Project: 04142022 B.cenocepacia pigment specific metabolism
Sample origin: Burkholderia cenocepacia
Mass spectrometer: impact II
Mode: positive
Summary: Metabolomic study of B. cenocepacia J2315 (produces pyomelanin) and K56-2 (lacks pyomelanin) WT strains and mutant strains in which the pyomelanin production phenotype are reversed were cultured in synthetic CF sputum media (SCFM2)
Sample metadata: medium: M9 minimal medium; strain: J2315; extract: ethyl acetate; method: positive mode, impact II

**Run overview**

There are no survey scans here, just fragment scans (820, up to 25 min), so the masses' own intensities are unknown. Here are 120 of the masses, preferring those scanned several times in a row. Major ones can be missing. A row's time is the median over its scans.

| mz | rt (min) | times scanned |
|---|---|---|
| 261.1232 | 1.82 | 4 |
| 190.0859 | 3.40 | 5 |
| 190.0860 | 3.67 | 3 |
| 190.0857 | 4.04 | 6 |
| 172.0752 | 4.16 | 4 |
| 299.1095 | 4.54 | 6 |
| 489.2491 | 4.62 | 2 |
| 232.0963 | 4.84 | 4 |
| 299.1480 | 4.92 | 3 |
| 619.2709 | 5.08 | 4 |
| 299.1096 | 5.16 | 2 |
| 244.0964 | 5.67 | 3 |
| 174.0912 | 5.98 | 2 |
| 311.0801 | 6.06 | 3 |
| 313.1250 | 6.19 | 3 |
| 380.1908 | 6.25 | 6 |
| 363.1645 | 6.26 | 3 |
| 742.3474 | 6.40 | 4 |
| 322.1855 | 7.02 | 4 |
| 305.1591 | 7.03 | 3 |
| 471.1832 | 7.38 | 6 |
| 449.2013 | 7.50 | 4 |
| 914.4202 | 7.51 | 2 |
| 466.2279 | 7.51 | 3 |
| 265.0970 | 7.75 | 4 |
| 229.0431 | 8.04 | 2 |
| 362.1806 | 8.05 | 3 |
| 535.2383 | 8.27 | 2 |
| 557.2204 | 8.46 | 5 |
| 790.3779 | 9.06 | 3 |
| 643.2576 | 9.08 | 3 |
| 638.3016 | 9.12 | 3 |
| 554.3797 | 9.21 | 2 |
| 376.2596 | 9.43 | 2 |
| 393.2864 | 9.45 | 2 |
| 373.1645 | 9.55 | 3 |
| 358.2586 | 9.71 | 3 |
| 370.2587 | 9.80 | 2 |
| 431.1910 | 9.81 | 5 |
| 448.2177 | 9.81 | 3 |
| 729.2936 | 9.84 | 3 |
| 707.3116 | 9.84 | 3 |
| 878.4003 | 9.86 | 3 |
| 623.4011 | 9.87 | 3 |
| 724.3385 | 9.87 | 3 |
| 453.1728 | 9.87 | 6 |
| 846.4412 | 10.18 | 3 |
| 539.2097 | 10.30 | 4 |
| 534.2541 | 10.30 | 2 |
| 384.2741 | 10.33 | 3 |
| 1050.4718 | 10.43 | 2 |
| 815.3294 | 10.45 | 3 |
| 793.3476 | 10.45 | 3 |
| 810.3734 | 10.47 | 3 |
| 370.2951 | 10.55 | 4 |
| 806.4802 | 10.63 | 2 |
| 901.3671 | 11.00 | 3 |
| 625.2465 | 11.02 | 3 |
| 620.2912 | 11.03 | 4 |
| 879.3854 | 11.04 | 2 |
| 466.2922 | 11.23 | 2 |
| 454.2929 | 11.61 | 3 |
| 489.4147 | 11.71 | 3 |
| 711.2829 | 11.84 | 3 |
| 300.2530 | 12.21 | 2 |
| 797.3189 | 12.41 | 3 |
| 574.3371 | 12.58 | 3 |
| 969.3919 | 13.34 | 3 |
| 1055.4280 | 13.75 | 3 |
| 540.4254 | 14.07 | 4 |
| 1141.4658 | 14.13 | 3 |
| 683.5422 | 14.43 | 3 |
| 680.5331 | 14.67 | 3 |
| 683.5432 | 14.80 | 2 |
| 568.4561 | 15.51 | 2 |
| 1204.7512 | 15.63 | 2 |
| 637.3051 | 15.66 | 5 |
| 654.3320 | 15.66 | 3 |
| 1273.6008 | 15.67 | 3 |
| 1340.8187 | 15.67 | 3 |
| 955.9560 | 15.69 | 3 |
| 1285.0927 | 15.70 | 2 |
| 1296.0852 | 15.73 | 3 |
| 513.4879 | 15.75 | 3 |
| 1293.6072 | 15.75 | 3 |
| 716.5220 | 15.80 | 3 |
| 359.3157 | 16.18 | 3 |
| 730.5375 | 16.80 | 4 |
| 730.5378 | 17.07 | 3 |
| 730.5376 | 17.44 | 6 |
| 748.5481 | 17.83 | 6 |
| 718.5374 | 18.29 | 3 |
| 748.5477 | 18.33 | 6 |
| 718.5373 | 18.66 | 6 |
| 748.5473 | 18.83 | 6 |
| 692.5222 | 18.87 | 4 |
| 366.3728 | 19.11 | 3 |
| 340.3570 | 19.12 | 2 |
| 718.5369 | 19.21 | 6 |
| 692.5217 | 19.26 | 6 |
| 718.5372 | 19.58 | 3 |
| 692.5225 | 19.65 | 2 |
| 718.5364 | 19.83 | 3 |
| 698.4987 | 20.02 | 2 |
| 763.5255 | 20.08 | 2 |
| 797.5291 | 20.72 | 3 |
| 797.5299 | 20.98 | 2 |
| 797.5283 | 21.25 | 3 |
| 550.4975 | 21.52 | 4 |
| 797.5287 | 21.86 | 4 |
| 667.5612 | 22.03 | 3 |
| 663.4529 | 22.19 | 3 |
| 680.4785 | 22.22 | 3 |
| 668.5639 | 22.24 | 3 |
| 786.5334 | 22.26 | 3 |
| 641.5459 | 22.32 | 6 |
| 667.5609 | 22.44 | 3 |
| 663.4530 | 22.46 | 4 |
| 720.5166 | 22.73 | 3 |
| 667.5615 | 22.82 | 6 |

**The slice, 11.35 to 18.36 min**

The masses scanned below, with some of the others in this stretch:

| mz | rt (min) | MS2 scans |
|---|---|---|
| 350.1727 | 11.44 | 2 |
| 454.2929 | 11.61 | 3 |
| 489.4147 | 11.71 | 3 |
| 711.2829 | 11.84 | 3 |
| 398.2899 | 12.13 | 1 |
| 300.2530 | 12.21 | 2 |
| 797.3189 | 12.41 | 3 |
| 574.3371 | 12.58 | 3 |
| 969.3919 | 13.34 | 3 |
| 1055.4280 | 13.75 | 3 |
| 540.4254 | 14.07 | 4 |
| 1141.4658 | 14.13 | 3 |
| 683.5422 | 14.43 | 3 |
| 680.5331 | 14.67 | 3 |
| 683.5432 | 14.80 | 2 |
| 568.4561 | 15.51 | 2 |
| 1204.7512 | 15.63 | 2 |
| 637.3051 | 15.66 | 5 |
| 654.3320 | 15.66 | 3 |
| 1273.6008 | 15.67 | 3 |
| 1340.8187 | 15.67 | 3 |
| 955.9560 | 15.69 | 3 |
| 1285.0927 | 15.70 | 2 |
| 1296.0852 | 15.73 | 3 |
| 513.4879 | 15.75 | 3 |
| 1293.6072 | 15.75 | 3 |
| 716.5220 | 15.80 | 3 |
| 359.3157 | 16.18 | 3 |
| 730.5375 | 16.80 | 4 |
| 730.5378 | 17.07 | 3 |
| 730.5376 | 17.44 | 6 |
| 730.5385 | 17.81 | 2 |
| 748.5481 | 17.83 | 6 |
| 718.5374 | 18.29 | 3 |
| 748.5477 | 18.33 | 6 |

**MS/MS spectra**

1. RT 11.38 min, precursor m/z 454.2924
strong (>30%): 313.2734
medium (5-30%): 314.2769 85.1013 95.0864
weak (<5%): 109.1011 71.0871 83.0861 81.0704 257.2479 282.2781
Lipid: LPE 16:0 (C21H44NO7P, [M+H]+). The spectrum gives chain length, not branching or attachment site.
Peak formulas, by exact mass: m/z 313.2734 C19H37O3+; m/z 109.1011 C8H13+; m/z 95.0864 C7H11+; m/z 85.1013 C6H13+

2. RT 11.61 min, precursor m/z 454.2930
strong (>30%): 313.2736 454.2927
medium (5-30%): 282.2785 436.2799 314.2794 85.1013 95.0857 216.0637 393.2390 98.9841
lysophosphatidylethanolamine; LPE 16:0; C21H44NO7P; [M+H]+. Branching and the place of the chain on the backbone are not determined.
Peak formulas, by exact mass: m/z 454.2927 C21H45NO7P+ precursor; m/z 393.2390 C19H38O6P+ loss of C2H7NO; m/z 313.2736 C19H37O3+; m/z 282.2785 C18H36NO+; m/z 216.0637 C5H15NO6P+; m/z 98.9841 H4O4P+; m/z 95.0857 C7H11+; m/z 85.1013 C6H13+

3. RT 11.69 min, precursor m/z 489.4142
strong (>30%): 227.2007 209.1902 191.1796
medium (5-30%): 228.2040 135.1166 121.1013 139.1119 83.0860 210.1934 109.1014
Ion formula C28H57O6+; adduct and structure open. Confidence 1.00. Class: Fatty Acyls.
Peak formulas, by exact mass: m/z 227.2007 C14H27O2+; m/z 209.1902 C14H25O+; m/z 191.1796 C14H23+; m/z 139.1119 C9H15O+; m/z 135.1166 C10H15+; m/z 121.1013 C9H13+; m/z 109.1014 C8H13+; m/z 83.0860 C6H11+

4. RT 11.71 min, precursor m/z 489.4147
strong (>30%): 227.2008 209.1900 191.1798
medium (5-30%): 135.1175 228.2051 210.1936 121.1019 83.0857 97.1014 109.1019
Ion formula C28H57O6+; adduct and structure open. Confidence 1.00. Class: Fatty Acyls.
Peak formulas, by exact mass: m/z 227.2008 C14H27O2+; m/z 209.1900 C14H25O+; m/z 191.1798 C14H23+; m/z 135.1175 C10H15+; m/z 121.1019 C9H13+; m/z 109.1019 C8H13+; m/z 97.1014 C7H13+; m/z 83.0857 C6H11+

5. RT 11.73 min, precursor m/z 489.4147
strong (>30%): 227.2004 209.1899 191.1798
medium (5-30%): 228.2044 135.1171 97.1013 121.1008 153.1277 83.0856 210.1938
Ion formula C28H57O6+; adduct and structure open. Confidence 1.00. Class: Fatty Acyls.
Peak formulas, by exact mass: m/z 227.2004 C14H27O2+; m/z 209.1899 C14H25O+; m/z 191.1798 C14H23+; m/z 153.1277 C10H17O+; m/z 135.1171 C10H15+; m/z 121.1008 C9H13+; m/z 97.1013 C7H13+; m/z 83.0856 C6H11+

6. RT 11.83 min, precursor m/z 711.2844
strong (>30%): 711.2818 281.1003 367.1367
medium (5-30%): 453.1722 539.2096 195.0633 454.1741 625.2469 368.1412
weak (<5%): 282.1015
Ion formula C32H48NaO16+; adduct and structure open. Confidence 0.99.
Peak formulas, by exact mass: m/z 711.2818 C32H48NaO16+ precursor; m/z 539.2096 C24H36NaO12+; m/z 453.1722 C20H30NaO10+; m/z 367.1367 C16H24NaO8+; m/z 281.1003 C12H18NaO6+; m/z 195.0633 C8H12NaO4+

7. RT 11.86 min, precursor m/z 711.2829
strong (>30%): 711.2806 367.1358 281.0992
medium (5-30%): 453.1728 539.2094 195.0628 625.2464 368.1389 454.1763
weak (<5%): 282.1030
Ion formula C32H48NaO16+; adduct and structure open. Confidence 0.99.
Peak formulas, by exact mass: m/z 711.2806 C32H48NaO16+ precursor; m/z 625.2464 C28H42NaO14+ loss of C4H6O2; m/z 539.2094 C24H36NaO12+; m/z 453.1728 C20H30NaO10+; m/z 281.0992 C12H18NaO6+; m/z 195.0628 C8H12NaO4+

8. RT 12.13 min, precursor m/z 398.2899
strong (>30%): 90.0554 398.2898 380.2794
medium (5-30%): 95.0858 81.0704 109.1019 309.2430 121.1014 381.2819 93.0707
Ion C22H40NO5+, likely [M+H]+ of C22H39NO5; structure open. Confidence 0.77.
Peak formulas, by exact mass: m/z 398.2898 C22H40NO5+ precursor; m/z 380.2794 C22H38NO4+ loss of H2O; m/z 309.2430 C19H33O3+ loss of C3H7NO2; m/z 121.1014 C9H13+; m/z 109.1019 C8H13+; m/z 95.0858 C7H11+; m/z 93.0707 C7H9+; m/z 90.0554 C3H8NO2+; m/z 81.0704 C6H9+

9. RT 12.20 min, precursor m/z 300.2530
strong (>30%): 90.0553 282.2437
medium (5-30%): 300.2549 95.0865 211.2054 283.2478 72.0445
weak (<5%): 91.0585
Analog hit: Thr-C14:0 | CCCCCCCCCCCCCC(=O)NC(C(=O)O)C(C)O | [M+H]+ | delta -30.0106 | -CH2O. So [M+H]+ of C17H33NO3. The link is tentative.
Peak formulas, by exact mass: m/z 300.2549 C17H34NO3+ precursor; m/z 282.2437 C17H32NO2+ loss of H2O; m/z 211.2054 C14H27O+ loss of C3H7NO2; m/z 95.0865 C7H11+; m/z 90.0553 C3H8NO2+; m/z 72.0445 C3H6NO+

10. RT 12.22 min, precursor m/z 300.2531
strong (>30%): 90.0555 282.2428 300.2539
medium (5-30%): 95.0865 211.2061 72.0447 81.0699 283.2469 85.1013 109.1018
Ion C17H34NO3+, likely [M+H]+ of C17H33NO3; structure open. Confidence 0.99. Class: Carboxylic acids and derivatives.
Chance of each structure for C17H33NO3 [M+H]+: 3-(tetradecanoylamino)propanoic acid, CCCCCCCCCCCCCC(=O)NCCC(=O)O 38%; other 62%
Peak formulas, by exact mass: m/z 300.2539 C17H34NO3+ precursor; m/z 282.2428 C17H32NO2+ loss of H2O; m/z 211.2061 C14H27O+ loss of C3H7NO2; m/z 109.1018 C8H13+; m/z 95.0865 C7H11+; m/z 90.0555 C3H8NO2+; m/z 85.1013 C6H13+; m/z 81.0699 C6H9+; m/z 72.0447 C3H6NO+

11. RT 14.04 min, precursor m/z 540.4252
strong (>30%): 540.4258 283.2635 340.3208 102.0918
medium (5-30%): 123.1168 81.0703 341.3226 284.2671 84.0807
Ion C31H58NO6+, likely [M+H]+ of C31H57NO6; structure open. Confidence 0.95. Class: Fatty Acyls.
Chance of each structure for C31H57NO6 [M+H]+: CCCCCCCCCCCCCCCC(=O)OCCN1C(C)(C)CC(OC(=O)CCC(=O)O)CC1(C)C (in silico) 23%; other 77%
Peak formulas, by exact mass: m/z 540.4258 C31H58NO6+ precursor; m/z 340.3208 C21H42NO2+; m/z 283.2635 C18H35O2+; m/z 123.1168 C9H15+; m/z 102.0918 C5H12NO+; m/z 84.0807 C5H10N+; m/z 81.0703 C6H9+

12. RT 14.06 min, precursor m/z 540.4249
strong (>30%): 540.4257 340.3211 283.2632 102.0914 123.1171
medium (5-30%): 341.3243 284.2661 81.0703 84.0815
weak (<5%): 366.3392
Ion C31H58NO6+, likely [M+H]+ of C31H57NO6; structure open. Confidence 0.95. Class: Fatty Acyls.
Chance of each structure for C31H57NO6 [M+H]+: CCCCCCCCCCCCCCCC(=O)OCCN1C(C)(C)CC(OC(=O)CCC(=O)O)CC1(C)C (in silico) 23%; other 77%
Peak formulas, by exact mass: m/z 540.4257 C31H58NO6+ precursor; m/z 366.3392 C23H44NO2+; m/z 340.3211 C21H42NO2+; m/z 283.2632 C18H35O2+; m/z 123.1171 C9H15+; m/z 102.0914 C5H12NO+; m/z 84.0815 C5H10N+; m/z 81.0703 C6H9+

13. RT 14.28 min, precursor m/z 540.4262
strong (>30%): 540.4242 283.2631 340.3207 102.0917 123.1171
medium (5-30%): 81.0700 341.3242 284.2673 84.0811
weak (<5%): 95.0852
Ion C31H58NO6+, likely [M+H]+ of C31H57NO6; structure open. Confidence 0.95. Class: Fatty Acyls.
Chance of each structure for C31H57NO6 [M+H]+: CCCCCCCCCCCCCCCC(=O)OCCN1C(C)(C)CC(OC(=O)CCC(=O)O)CC1(C)C (in silico) 23%; other 77%
Peak formulas, by exact mass: m/z 540.4242 C31H58NO6+ precursor; m/z 340.3207 C21H42NO2+; m/z 283.2631 C18H35O2+; m/z 123.1171 C9H15+; m/z 102.0917 C5H12NO+; m/z 95.0852 C7H11+; m/z 84.0811 C5H10N+; m/z 81.0700 C6H9+

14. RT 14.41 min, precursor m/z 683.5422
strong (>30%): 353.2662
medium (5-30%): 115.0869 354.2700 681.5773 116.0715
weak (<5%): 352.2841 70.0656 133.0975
Ion formula C38H76NaO8+; adduct and structure open. Confidence 0.91.
Peak formulas, by exact mass: m/z 353.2662 C19H38NaO4+

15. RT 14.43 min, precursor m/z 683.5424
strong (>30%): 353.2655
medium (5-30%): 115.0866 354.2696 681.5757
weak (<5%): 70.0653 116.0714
Ion formula C38H76NaO8+; adduct and structure open. Confidence 0.91.
Peak formulas, by exact mass: m/z 353.2655 C19H38NaO4+

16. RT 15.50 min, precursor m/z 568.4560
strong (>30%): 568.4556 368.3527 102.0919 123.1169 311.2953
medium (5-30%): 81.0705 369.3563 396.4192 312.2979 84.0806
Ion C33H62NO6+, likely [M+H]+ of C33H61NO6; structure open. Confidence 0.96. Class: Fatty Acyls.
Chance of each structure for C33H61NO6 [M+H]+: CCCCCCCCCCCCCCCCCC(=O)OCCN1C(C)(C)CC(OC(=O)CCC(=O)O)CC1(C)C (in silico) 22%; other 78%
Peak formulas, by exact mass: m/z 568.4556 C33H62NO6+ precursor; m/z 396.4192 C26H54NO+; m/z 368.3527 C23H46NO2+; m/z 311.2953 C20H39O2+; m/z 123.1169 C9H15+; m/z 102.0919 C5H12NO+; m/z 84.0806 C5H10N+; m/z 81.0705 C6H9+

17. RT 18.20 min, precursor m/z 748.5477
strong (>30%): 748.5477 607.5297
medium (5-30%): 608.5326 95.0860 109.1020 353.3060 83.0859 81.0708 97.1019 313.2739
Ion formula C40H79NO9P+; adduct and structure open. Confidence 0.93. Class: Glycerophospholipids.
Peak formulas, by exact mass: m/z 748.5477 C40H79NO9P+ precursor; m/z 607.5297 C38H71O5+; m/z 353.3060 C22H41O3+; m/z 313.2739 C19H37O3+; m/z 109.1020 C8H13+; m/z 97.1019 C7H13+; m/z 95.0860 C7H11+; m/z 83.0859 C6H11+; m/z 81.0708 C6H9+

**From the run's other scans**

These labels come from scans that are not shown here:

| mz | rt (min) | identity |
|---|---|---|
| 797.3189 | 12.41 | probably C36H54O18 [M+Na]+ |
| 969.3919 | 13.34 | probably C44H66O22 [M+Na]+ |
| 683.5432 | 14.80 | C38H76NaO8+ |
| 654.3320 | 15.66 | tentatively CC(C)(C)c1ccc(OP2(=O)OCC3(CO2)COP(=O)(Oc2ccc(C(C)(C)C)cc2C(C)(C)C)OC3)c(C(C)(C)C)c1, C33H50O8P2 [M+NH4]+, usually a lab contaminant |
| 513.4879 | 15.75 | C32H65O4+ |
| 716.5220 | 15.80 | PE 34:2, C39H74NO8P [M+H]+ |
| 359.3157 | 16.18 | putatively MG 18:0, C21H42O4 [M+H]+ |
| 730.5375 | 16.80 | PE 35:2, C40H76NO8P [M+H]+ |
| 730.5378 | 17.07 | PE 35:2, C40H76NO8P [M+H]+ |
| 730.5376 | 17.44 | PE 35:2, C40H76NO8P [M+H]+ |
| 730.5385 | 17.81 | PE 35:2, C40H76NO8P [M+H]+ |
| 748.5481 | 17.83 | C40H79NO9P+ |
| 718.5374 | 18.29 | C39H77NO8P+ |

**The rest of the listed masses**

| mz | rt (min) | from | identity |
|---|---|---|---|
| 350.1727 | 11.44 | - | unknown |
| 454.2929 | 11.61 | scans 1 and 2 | LPE 16:0, C21H44NO7P [M+H]+ |
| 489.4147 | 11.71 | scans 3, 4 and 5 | C28H57O6+ |
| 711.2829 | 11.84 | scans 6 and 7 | C32H48NaO16+ |
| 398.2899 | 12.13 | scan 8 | probably C22H39NO5 [M+H]+ |
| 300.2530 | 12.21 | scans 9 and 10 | probably C17H33NO3 [M+H]+ |
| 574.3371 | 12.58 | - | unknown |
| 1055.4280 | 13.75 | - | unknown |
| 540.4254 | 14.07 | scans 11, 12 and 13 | probably C31H57NO6 [M+H]+ |
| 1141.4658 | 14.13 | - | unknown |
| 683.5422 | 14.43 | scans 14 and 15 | C38H76NaO8+ |
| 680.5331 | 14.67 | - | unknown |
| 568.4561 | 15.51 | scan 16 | probably C33H61NO6 [M+H]+ |
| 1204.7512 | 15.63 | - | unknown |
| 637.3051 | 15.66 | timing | probably [M+H]+ of the molecule that gives 654.3320 (C33H50O8P2), usually a lab contaminant |
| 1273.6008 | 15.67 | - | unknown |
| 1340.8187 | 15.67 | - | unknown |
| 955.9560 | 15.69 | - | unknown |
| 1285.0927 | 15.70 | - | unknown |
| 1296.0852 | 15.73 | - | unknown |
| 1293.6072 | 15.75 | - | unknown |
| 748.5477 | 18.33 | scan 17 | C40H79NO9P+ |

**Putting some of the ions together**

- At 15.66 min, 2 masses probably come from one molecule, tentatively CC(C)(C)c1ccc(OP2(=O)OCC3(CO2)COP(=O)(Oc2ccc(C(C)(C)C)cc2C(C)(C)C)OC3)c(C(C)(C)C)c1 (C33H50O8P2), usually a lab contaminant: 654.3320 [M+NH4]+ and 637.3051 [M+H]+.